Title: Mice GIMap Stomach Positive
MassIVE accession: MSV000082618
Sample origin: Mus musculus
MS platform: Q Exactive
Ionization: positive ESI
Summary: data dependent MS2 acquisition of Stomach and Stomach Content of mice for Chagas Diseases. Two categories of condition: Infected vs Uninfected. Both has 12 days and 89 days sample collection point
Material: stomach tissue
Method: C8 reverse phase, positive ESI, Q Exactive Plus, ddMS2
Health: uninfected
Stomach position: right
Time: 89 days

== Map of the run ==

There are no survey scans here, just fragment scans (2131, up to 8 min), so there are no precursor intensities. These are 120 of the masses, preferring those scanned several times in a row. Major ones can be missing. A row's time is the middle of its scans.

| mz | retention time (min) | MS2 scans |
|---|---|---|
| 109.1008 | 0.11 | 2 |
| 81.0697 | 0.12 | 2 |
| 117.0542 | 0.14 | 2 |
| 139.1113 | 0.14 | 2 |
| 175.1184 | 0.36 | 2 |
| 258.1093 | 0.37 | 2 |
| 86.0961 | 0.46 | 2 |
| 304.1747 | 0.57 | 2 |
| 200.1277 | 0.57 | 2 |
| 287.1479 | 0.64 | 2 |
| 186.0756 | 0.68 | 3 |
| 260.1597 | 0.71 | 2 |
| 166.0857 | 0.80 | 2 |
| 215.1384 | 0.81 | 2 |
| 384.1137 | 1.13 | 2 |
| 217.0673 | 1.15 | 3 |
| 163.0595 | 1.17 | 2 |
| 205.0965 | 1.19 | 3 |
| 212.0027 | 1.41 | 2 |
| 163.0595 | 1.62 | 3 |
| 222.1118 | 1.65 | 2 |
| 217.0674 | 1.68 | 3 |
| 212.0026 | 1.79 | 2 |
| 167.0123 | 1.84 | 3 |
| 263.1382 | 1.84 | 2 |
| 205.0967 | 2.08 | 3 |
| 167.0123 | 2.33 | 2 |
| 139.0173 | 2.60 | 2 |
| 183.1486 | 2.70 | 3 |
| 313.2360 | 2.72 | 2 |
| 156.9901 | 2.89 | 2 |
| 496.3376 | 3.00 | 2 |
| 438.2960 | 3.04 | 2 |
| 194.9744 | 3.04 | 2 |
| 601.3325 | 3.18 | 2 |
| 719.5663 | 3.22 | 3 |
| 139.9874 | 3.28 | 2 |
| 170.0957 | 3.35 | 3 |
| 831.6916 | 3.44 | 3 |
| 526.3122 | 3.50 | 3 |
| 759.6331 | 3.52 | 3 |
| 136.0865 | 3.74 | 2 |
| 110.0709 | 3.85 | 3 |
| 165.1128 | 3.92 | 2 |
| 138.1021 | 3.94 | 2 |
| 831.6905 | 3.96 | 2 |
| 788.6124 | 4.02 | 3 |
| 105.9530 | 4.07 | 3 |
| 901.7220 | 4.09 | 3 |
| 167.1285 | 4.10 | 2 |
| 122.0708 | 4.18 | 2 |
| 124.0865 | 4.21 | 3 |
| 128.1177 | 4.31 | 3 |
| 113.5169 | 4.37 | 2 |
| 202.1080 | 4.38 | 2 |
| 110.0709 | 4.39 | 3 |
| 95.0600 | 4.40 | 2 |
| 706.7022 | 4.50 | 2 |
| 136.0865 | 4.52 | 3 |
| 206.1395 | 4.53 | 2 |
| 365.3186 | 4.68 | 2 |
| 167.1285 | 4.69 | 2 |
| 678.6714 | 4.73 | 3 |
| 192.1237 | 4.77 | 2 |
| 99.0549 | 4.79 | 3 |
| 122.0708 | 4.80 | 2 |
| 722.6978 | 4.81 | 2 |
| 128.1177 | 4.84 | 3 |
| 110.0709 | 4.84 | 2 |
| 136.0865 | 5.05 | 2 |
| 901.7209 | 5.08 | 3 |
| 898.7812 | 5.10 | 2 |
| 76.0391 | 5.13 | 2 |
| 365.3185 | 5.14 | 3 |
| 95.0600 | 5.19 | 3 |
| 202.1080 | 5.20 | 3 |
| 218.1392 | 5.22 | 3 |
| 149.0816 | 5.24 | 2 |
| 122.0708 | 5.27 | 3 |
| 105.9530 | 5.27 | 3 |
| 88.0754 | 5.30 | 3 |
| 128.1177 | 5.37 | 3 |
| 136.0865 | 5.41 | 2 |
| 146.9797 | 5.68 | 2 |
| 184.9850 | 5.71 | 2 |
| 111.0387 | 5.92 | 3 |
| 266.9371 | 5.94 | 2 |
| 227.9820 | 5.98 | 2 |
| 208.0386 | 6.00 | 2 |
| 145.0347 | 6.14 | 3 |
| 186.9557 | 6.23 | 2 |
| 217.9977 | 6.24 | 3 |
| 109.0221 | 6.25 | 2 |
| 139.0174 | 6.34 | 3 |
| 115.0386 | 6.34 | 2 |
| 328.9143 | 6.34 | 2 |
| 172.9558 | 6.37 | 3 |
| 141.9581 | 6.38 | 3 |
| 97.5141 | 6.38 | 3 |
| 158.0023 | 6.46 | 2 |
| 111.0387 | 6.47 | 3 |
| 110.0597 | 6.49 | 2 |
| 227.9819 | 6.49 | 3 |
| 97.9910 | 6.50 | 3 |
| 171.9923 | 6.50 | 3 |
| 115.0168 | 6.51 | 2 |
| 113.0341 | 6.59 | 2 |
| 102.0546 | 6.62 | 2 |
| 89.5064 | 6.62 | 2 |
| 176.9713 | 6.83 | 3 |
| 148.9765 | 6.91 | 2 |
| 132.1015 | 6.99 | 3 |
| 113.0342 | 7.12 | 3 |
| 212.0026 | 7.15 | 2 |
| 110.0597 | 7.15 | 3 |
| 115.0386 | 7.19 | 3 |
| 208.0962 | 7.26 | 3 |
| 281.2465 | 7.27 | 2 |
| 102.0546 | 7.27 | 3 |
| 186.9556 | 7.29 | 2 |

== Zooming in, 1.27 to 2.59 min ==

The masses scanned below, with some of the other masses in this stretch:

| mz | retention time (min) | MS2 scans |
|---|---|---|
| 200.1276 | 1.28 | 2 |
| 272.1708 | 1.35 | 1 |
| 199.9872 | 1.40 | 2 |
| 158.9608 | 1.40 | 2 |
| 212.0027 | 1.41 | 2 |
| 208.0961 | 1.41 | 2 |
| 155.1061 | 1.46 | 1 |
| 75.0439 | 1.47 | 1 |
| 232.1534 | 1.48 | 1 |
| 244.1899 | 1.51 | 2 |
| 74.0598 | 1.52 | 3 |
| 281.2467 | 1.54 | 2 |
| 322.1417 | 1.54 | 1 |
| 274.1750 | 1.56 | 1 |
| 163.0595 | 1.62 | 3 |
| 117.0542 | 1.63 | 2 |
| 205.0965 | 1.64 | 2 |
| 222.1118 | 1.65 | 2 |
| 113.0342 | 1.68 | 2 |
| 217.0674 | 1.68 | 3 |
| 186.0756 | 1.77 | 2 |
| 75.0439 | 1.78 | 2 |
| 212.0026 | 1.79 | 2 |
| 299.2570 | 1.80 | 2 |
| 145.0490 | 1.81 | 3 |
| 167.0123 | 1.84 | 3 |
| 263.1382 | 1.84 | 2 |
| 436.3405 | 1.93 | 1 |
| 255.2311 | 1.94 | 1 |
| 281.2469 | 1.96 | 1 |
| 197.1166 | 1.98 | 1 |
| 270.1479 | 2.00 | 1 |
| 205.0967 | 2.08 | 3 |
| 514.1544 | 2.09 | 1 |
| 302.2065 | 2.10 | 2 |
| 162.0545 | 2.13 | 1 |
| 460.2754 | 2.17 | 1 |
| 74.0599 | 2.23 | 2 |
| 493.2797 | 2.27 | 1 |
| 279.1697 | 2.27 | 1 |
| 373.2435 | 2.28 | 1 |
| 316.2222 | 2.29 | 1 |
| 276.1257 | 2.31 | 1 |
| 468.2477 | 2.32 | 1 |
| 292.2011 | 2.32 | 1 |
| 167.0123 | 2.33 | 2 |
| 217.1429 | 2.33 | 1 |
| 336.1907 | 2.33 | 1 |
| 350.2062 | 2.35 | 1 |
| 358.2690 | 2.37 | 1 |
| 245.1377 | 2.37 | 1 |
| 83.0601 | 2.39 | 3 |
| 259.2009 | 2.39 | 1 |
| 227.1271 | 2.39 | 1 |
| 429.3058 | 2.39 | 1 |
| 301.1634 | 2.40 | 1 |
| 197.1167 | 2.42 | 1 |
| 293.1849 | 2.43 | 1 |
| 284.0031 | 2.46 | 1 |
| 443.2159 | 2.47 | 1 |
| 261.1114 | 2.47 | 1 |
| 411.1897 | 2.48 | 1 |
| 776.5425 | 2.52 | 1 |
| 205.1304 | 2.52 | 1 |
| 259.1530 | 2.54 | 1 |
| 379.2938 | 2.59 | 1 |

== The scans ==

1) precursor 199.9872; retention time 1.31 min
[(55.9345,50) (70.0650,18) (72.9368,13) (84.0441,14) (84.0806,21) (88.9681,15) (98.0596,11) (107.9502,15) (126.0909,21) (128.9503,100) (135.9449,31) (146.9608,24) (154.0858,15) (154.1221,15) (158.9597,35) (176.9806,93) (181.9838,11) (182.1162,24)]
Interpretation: Likely iron adduct ion: FeC5H8N2O3+. Confidence 0.95.

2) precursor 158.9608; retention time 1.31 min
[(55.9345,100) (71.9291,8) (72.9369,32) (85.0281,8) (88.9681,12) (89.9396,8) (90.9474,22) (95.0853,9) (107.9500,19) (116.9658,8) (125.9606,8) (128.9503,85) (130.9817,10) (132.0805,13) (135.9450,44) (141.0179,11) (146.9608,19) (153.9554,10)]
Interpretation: Likely inorganic or metal-containing ion. Confidence 0.80.

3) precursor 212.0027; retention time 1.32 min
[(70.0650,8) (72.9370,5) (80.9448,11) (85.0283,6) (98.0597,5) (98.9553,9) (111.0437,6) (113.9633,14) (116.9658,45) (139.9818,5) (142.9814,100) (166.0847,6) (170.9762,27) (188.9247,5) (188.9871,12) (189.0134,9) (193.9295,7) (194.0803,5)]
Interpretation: Low-mass fragments fit 85.0283 C4H5O2+. No confident formula. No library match.

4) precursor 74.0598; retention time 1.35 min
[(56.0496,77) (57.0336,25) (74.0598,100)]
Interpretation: Tentatively Aminoacetone, CC(=O)CN (C3H7NO, [M+H]+). Confidence 0.52.
Candidates for C3H7NO [M+H]+, with the chance of each: 0.52 Aminoacetone, CC(=O)CN; 0.48 other
Fragment ions: m/z 56.0496 C3H6N+; m/z 57.0336 C3H5O+; m/z 74.0598 C3H8NO+ precursor

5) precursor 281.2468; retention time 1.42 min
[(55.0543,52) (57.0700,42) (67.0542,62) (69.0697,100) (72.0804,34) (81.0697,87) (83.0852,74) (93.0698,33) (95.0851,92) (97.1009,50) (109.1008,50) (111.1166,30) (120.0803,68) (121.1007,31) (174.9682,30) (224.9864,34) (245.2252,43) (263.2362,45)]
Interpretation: Neutral losses: H2O to 263.2362, 2 H2O to 245.2252. Low-mass fragments fit 121.1007 C9H13+, 111.1166 C8H15+, 109.1008 C8H13+, 97.1009 C7H13+, 95.0851 C7H11+, 93.0698 C7H9+, 83.0852 C6H11+, 81.0697 C6H9+, 72.0804 C4H10N+, 69.0697 C5H9+, 67.0542 C5H7+, 57.0700 C4H9+, 55.0543 C4H7+. No confident formula. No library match.

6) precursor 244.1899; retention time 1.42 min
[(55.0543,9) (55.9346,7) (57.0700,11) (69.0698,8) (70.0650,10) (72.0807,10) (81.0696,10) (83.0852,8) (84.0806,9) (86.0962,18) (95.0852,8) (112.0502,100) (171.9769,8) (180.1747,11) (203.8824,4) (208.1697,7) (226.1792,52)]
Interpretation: Ion C13H26NO3+, likely [M+H]+ of C13H25NO3; structure open. Confidence 0.81.
Fragment ions: m/z 55.0543 C4H7+; m/z 57.0700 C4H9+; m/z 69.0698 C5H9+; m/z 70.0650 C4H8N+; m/z 72.0807 C4H10N+; m/z 81.0696 C6H9+; m/z 83.0852 C6H11+; m/z 84.0806 C5H10N+; m/z 86.0962 C5H12N+; m/z 95.0852 C7H11+; m/z 180.1747 C12H22N+; m/z 208.1697 C13H22NO+; m/z 226.1792 C13H24NO2+

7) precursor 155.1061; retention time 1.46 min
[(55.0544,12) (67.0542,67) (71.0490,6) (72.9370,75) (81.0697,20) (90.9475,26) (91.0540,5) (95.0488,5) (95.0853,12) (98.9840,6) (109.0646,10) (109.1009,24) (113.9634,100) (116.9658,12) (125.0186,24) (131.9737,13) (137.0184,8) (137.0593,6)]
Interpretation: Ion C9H15O2+, likely [M+H]+ of C9H14O2; structure open. Some main peaks are unassigned, so the spectrum may be mixed.

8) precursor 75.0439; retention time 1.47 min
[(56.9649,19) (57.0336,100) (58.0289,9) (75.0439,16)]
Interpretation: Ion C3H7O2+, likely [M+H]+ of C3H6O2; structure open. Confidence 0.98.
Candidates, with the chance of each: 0.21 propionate, CCC(=O)O as [M+H]+; 0.13 Reuterin, O=CCCO as [M+H]+; 0.11 Hydroxyacetone, CC(=O)CO as [M+H]+; 0.05 Glycerol, OCC(O)CO as [M+H-H2O]+; 0.50 other
Fragment ions: m/z 57.0336 C3H5O+; m/z 75.0439 C3H7O2+ precursor

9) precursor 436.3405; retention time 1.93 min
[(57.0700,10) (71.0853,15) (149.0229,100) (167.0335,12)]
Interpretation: Ion C26H46NO4+, likely [M+NH4]+ of C26H42O4; structure open. Confidence 0.99.
Fragment ions: m/z 57.0700 C4H9+; m/z 71.0853 C5H11+; m/z 149.0229 C8H5O3+; m/z 167.0335 C8H7O4+

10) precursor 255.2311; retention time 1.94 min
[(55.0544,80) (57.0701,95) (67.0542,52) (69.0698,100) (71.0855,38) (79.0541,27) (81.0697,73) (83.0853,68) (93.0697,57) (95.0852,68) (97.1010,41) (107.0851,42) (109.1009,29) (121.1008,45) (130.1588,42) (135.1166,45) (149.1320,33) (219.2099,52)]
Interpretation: Composition C16H31O2+; not identified further. Confidence 1.00.
Fragment ions: m/z 55.0544 C4H7+; m/z 57.0701 C4H9+; m/z 67.0542 C5H7+; m/z 69.0698 C5H9+; m/z 71.0855 C5H11+; m/z 79.0541 C6H7+; m/z 81.0697 C6H9+; m/z 83.0853 C6H11+; m/z 93.0697 C7H9+; m/z 95.0852 C7H11+; m/z 97.1010 C7H13+; m/z 107.0851 C8H11+; m/z 109.1009 C8H13+; m/z 121.1008 C9H13+; m/z 135.1166 C10H15+; m/z 219.2099 C16H27+

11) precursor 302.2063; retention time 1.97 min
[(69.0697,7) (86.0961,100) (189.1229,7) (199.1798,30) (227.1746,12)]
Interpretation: Ion C14H28N3O4+, likely [M+H]+ of C14H27N3O4; structure open. Confidence 0.95.
Fragment ions: m/z 69.0697 C5H9+; m/z 86.0961 C5H12N+; m/z 189.1229 C8H17N2O3+; m/z 199.1798 C11H23N2O+; m/z 227.1746 C12H23N2O2+

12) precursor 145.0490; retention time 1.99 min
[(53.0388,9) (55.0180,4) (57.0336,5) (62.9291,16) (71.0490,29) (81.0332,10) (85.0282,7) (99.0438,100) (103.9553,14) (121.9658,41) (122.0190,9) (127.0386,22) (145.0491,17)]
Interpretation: Composition C6H9O4+; not identified further. Possibly formed in the source. Confidence 0.99.
Fragment ions: m/z 53.0388 C4H5+; m/z 55.0180 C3H3O+; m/z 57.0336 C3H5O+; m/z 71.0490 C4H7O+; m/z 81.0332 C5H5O+; m/z 85.0282 C4H5O2+; m/z 99.0438 C5H7O2+; m/z 127.0386 C6H7O3+; m/z 145.0491 C6H9O4+ precursor

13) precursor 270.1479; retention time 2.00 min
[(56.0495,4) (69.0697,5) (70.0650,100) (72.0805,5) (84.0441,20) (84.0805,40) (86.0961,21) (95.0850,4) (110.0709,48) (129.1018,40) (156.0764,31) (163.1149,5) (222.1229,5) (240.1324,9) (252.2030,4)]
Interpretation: Best ion formula, uncertain: C17H20NO2+. This spectrum alone may not be enough to confirm it. Confidence 0.68.
Fragment ions: m/z 56.0495 C3H6N+; m/z 69.0697 C5H9+; m/z 70.0650 C4H8N+; m/z 72.0805 C4H10N+; m/z 84.0441 C4H6NO+; m/z 84.0805 C5H10N+; m/z 86.0961 C5H12N+; m/z 95.0850 C7H11+

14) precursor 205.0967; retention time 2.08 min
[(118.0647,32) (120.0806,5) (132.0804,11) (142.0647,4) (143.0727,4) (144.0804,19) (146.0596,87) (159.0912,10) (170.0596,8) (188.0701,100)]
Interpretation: Tryptophan, C11H12N2O2, [M+H]+, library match (level 2). SMILES NC(Cc1c[nH]c2ccccc12)C(=O)O Stereochemistry is not determined.
Fragment ions: m/z 118.0647 C8H8N+; m/z 132.0804 C9H10N+; m/z 142.0647 C10H8N+; m/z 144.0804 C10H10N+; m/z 146.0596 C9H8NO+; m/z 159.0912 C10H11N2+ tryptophan immonium; m/z 170.0596 C11H8NO+; m/z 188.0701 C11H10NO2+

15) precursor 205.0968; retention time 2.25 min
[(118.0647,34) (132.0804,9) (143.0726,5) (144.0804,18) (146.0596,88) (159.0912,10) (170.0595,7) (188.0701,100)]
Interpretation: C11H12N2O2, seen as [M+H]+. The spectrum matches Tryptophan, NC(Cc1c[nH]c2ccccc12)C(=O)O (MSI level 2). Stereochemistry is not determined.
Fragment ions: m/z 118.0647 C8H8N+; m/z 132.0804 C9H10N+; m/z 144.0804 C10H10N+; m/z 146.0596 C9H8NO+; m/z 159.0912 C10H11N2+ tryptophan immonium; m/z 170.0595 C11H8NO+; m/z 188.0701 C11H10NO2+

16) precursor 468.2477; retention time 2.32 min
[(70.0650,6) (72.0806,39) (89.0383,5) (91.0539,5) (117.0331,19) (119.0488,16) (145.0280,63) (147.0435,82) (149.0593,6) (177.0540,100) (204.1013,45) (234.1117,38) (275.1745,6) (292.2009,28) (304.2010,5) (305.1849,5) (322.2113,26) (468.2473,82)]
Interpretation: [M+H]+ of C26H33N3O5; a weak lead is COc1cc(C=CC(=O)N(CCCCN)CCCNC(=O)C=Cc2ccc(O)cc2)ccc1O or something close to it. Confidence 0.52.
Candidates for C26H33N3O5 [M+H]+, with the chance of each: 0.08 COc1cc(C=CC(=O)N(CCCCN)CCCNC(=O)C=Cc2ccc(O)cc2)ccc1O; 0.07 COc1cc(C=CC(=O)NCCCCNCCCNC(=O)C=Cc2ccc(O)cc2)ccc1O; 0.06 COc1cc(C=CC(=O)NCCCN(CCCCN)C(=O)C=Cc2ccc(O)cc2)ccc1O; 0.06 COc1cc(C=CC(=O)NCCCNCCCCNC(=O)C=Cc2ccc(O)cc2)ccc1O; 0.73 other
Fragment ions: m/z 70.0650 C4H8N+; m/z 72.0806 C4H10N+; m/z 89.0383 C7H5+; m/z 91.0539 C7H7+; m/z 117.0331 C8H5O+; m/z 119.0488 C8H7O+; m/z 145.0280 C9H5O2+; m/z 147.0435 C9H7O2+; m/z 149.0593 C9H9O2+; m/z 177.0540 C10H9O3+; m/z 204.1013 C12H14NO2+; m/z 234.1117 C13H16NO3+; m/z 275.1745 C16H23N2O2+; m/z 292.2009 C16H26N3O2+; m/z 304.2010 C17H26N3O2+; m/z 305.1849 C17H25N2O3+; m/z 322.2113 C17H28N3O3+; m/z 468.2473 C26H34N3O5+ precursor

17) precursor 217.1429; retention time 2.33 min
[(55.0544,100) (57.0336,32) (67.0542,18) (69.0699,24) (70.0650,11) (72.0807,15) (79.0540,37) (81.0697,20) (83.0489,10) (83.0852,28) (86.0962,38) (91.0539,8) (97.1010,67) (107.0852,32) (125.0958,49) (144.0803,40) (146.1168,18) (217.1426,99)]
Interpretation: Low-mass fragments fit 146.1168 C7H16NO2+, 144.0803 C10H10N+, 125.0958 C8H13O+, 97.1010 C7H13+, 86.0962 C5H12N+, 83.0852 C6H11+, 83.0489 C5H7O+, 81.0697 C6H9+, 72.0807 C4H10N+, 70.0650 C4H8N+, 69.0699 C5H9+, 67.0542 C5H7+, 57.0336 C3H5O+, 55.0544 C4H7+. No confident formula. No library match.

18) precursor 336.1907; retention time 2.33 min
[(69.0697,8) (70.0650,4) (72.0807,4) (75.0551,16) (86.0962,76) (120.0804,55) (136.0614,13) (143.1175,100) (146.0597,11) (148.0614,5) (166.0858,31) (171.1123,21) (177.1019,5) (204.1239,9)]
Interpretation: Ion C17H26N3O4+, likely [M+H]+ of C17H25N3O4; structure open. Confidence 0.99.
Candidates for C17H25N3O4 [M+H]+, with the chance of each: 0.22 Gly-Ile-Phe, CCC(C)C(NC(=O)CN)C(=O)NC(Cc1ccccc1)C(=O)O; 0.19 Gly-Leu-Phe, CC(C)CC(NC(=O)CN)C(=O)NC(Cc1ccccc1)C(=O)O; 0.59 other
Fragment ions: m/z 69.0697 C5H9+; m/z 70.0650 C4H8N+; m/z 72.0807 C4H10N+; m/z 75.0551 C2H7N2O+; m/z 86.0962 C5H12N+; m/z 120.0804 C8H10N+; m/z 143.1175 C7H15N2O+; m/z 146.0597 C9H8NO+; m/z 166.0858 C9H12NO2+; m/z 171.1123 C8H15N2O2+; m/z 177.1019 C10H13N2O+

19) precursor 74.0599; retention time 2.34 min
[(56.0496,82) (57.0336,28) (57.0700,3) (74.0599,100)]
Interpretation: Tentatively Aminoacetone, CC(=O)CN (C3H7NO, [M+H]+). Confidence 0.52.
Candidates for C3H7NO [M+H]+, with the chance of each: 0.52 Aminoacetone, CC(=O)CN; 0.48 other
Fragment ions: m/z 56.0496 C3H6N+; m/z 57.0336 C3H5O+; m/z 74.0599 C3H8NO+ precursor

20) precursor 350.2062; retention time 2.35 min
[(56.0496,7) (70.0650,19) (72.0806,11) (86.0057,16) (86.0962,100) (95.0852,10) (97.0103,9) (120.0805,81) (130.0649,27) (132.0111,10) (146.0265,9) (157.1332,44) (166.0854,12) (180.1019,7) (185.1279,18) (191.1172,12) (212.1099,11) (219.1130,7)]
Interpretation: Ion C18H28N3O4+, likely [M+H]+ of C18H27N3O4; structure open. Confidence 1.00.
Candidates for C18H27N3O4 [M+H]+, with the chance of each: 0.07 Leu-Ala-Phe, CC(C)CC(N)C(=O)NC(C)C(=O)NC(Cc1ccccc1)C(=O)O; 0.05 Ala-Leu-Phe, CC(C)CC(NC(=O)C(C)N)C(=O)NC(Cc1ccccc1)C(=O)O; 0.05 Ala-Ile-Phe, CCC(C)C(NC(=O)C(C)N)C(=O)NC(Cc1ccccc1)C(=O)O; 0.04 Ala-Phe-Leu, CC(C)CC(NC(=O)C(Cc1ccccc1)NC(=O)C(C)N)C(=O)O; 0.79 other
Fragment ions: m/z 56.0496 C3H6N+; m/z 70.0650 C4H8N+; m/z 72.0806 C4H10N+; m/z 86.0962 C5H12N+; m/z 95.0852 C7H11+; m/z 120.0805 C8H10N+; m/z 130.0649 C9H8N+; m/z 157.1332 C8H17N2O+; m/z 166.0854 C9H12NO2+; m/z 180.1019 C10H14NO2+; m/z 185.1279 C9H17N2O2+; m/z 191.1172 C11H15N2O+; m/z 219.1130 C12H15N2O2+

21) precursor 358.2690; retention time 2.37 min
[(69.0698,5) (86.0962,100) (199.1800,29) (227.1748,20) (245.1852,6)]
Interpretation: Ion C18H36N3O4+, likely [M+H]+ of C18H35N3O4; structure open. Confidence 0.99.
Candidates for C18H35N3O4 [M+H]+, with the chance of each: 0.15 Leu-leu-leu, CC(C)CC(N)C(=O)NC(CC(C)C)C(=O)NC(CC(C)C)C(=O)O; 0.04 Ile-Ile-Ile, CCC(C)C(N)C(=O)NC(C(=O)NC(C(=O)O)C(C)CC)C(C)CC; 0.81 other
Fragment ions: m/z 69.0698 C5H9+; m/z 86.0962 C5H12N+; m/z 199.1800 C11H23N2O+; m/z 227.1748 C12H23N2O2+; m/z 245.1852 C12H25N2O3+

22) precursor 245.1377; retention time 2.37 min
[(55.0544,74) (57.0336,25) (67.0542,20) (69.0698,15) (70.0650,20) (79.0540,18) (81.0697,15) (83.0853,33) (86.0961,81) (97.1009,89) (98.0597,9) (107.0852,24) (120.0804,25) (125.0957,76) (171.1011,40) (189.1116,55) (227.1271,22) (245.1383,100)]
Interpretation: Neutral losses: H2O to 227.1271, C6H10O5 to 83.0853. Low-mass fragments fit 171.1011 C9H15O3+, 125.0957 C8H13O+, 120.0804 C8H10N+, 107.0852 C8H11+, 98.0597 C5H8NO+, 97.1009 C7H13+, 86.0961 C5H12N+, 83.0853 C6H11+, 81.0697 C6H9+, 79.0540 C6H7+, 70.0650 C4H8N+, 69.0698 C5H9+, 67.0542 C5H7+, 57.0336 C3H5O+, 55.0544 C4H7+. No confident formula. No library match.

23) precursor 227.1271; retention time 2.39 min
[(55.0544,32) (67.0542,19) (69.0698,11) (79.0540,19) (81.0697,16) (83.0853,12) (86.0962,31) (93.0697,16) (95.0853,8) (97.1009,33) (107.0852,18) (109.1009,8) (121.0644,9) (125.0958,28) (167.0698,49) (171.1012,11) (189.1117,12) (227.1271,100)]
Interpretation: Neutral losses: C5H8O4 to 95.0853, C6H10O4 to 81.0697. Low-mass fragments fit 171.1012 C9H15O3+, 125.0958 C8H13O+, 121.0644 C8H9O+, 109.1009 C8H13+, 107.0852 C8H11+, 97.1009 C7H13+, 95.0853 C7H11+, 93.0697 C7H9+, 86.0962 C5H12N+, 83.0853 C6H11+, 81.0697 C6H9+, 79.0540 C6H7+, 69.0698 C5H9+, 67.0542 C5H7+, 55.0544 C4H7+. No confident formula. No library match.

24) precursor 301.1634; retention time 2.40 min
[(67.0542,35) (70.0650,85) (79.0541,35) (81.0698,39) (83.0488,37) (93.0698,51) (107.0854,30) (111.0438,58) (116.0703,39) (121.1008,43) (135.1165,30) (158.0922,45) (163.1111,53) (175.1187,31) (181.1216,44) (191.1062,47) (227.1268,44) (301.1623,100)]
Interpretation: Neutral losses: C6H12O6 to 121.1008. Low-mass fragments fit 163.1111 C11H15O+, 158.0922 C6H12N3O2+, 135.1165 C10H15+, 121.1008 C9H13+, 116.0703 C5H10NO2+, 111.0438 C6H7O2+, 107.0854 C8H11+, 93.0698 C7H9+, 83.0488 C5H7O+, 81.0698 C6H9+, 79.0541 C6H7+, 70.0650 C4H8N+, 67.0542 C5H7+. No confident formula. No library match.

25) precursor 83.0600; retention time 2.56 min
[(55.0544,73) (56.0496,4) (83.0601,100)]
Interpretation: Ion C4H7N2+, likely [M+H]+ of C4H6N2; structure open.

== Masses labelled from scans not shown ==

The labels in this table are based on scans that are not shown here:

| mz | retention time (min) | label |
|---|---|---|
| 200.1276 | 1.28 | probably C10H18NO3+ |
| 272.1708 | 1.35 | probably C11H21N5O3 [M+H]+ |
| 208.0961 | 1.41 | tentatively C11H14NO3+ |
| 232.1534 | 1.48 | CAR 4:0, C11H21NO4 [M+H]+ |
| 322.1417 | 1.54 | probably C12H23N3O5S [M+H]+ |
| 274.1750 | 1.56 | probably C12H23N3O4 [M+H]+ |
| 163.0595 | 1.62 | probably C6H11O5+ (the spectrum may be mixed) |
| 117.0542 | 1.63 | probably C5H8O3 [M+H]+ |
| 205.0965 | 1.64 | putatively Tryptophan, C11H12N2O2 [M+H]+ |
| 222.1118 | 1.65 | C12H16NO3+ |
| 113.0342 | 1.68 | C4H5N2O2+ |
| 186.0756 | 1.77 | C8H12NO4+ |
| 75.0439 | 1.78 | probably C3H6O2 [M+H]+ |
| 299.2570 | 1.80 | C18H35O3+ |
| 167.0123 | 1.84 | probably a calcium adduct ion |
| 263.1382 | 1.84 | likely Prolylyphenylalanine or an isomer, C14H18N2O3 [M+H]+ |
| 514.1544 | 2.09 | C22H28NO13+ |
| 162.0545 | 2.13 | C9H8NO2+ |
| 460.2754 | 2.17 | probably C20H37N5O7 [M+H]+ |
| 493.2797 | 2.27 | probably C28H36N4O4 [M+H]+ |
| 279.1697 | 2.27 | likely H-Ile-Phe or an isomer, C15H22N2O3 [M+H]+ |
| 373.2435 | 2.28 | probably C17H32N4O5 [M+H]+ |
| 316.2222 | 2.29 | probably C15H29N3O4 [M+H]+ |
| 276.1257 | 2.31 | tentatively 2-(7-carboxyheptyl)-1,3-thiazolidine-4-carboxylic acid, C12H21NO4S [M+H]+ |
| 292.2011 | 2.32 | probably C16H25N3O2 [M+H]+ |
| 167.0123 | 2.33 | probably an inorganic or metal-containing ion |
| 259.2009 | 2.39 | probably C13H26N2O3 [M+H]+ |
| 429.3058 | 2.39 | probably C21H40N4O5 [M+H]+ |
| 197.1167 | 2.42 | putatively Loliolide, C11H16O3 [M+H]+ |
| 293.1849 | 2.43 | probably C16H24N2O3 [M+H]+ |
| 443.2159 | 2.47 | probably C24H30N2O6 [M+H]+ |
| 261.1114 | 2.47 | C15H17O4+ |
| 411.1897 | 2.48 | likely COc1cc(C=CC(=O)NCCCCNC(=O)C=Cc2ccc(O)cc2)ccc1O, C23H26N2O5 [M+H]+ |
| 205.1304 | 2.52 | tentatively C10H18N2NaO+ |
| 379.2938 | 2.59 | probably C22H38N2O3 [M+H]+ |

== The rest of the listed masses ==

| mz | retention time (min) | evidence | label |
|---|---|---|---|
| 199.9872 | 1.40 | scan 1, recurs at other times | probably an iron adduct ion (perhaps background, or a peak's tail) |
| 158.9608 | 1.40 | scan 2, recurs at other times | probably an inorganic or metal-containing ion (perhaps background, or a peak's tail) |
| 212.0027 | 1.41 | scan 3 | unknown |
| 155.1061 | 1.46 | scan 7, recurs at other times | probably C9H14O2 [M+H]+ (the spectrum may be mixed) (perhaps background, or a peak's tail) |
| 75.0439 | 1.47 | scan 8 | probably C3H6O2 [M+H]+ |
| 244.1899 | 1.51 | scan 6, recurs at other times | probably C13H25NO3 [M+H]+ (perhaps background, or a peak's tail) |
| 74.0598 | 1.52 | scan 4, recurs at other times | tentatively Aminoacetone, C3H7NO [M+H]+ (perhaps background, or a peak's tail) |
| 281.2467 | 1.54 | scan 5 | unknown |
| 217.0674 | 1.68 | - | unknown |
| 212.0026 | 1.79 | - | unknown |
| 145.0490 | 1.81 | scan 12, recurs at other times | C6H9O4+ (perhaps background, or a peak's tail) |
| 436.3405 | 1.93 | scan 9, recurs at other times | probably C26H42O4 [M+NH4]+ (perhaps background, or a peak's tail) |
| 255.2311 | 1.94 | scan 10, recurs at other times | C16H31O2+ (perhaps background, or a peak's tail) |
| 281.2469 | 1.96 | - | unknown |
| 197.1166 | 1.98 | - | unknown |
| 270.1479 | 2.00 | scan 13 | tentatively C17H20NO2+ |
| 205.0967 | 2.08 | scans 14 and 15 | putatively Tryptophan, C11H12N2O2 [M+H]+ |
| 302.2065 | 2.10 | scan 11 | probably C14H27N3O4 [M+H]+ |
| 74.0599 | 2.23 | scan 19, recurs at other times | tentatively Aminoacetone, C3H7NO [M+H]+ (perhaps background, or a peak's tail) |
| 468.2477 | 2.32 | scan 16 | tentatively COc1cc(C=CC(=O)N(CCCCN)CCCNC(=O)C=Cc2ccc(O)cc2)ccc1O or an isomer, C26H33N3O5 [M+H]+ |
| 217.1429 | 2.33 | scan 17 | unknown |
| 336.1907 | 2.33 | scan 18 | probably C17H25N3O4 [M+H]+ |
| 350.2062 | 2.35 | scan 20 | probably C18H27N3O4 [M+H]+ |
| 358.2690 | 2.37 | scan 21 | probably C18H35N3O4 [M+H]+ |
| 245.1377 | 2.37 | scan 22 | unknown |
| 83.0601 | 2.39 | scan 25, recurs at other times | probably C4H6N2 [M+H]+ (perhaps background, or a peak's tail) |
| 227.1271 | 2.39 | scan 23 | unknown |
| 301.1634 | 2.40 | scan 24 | unknown |
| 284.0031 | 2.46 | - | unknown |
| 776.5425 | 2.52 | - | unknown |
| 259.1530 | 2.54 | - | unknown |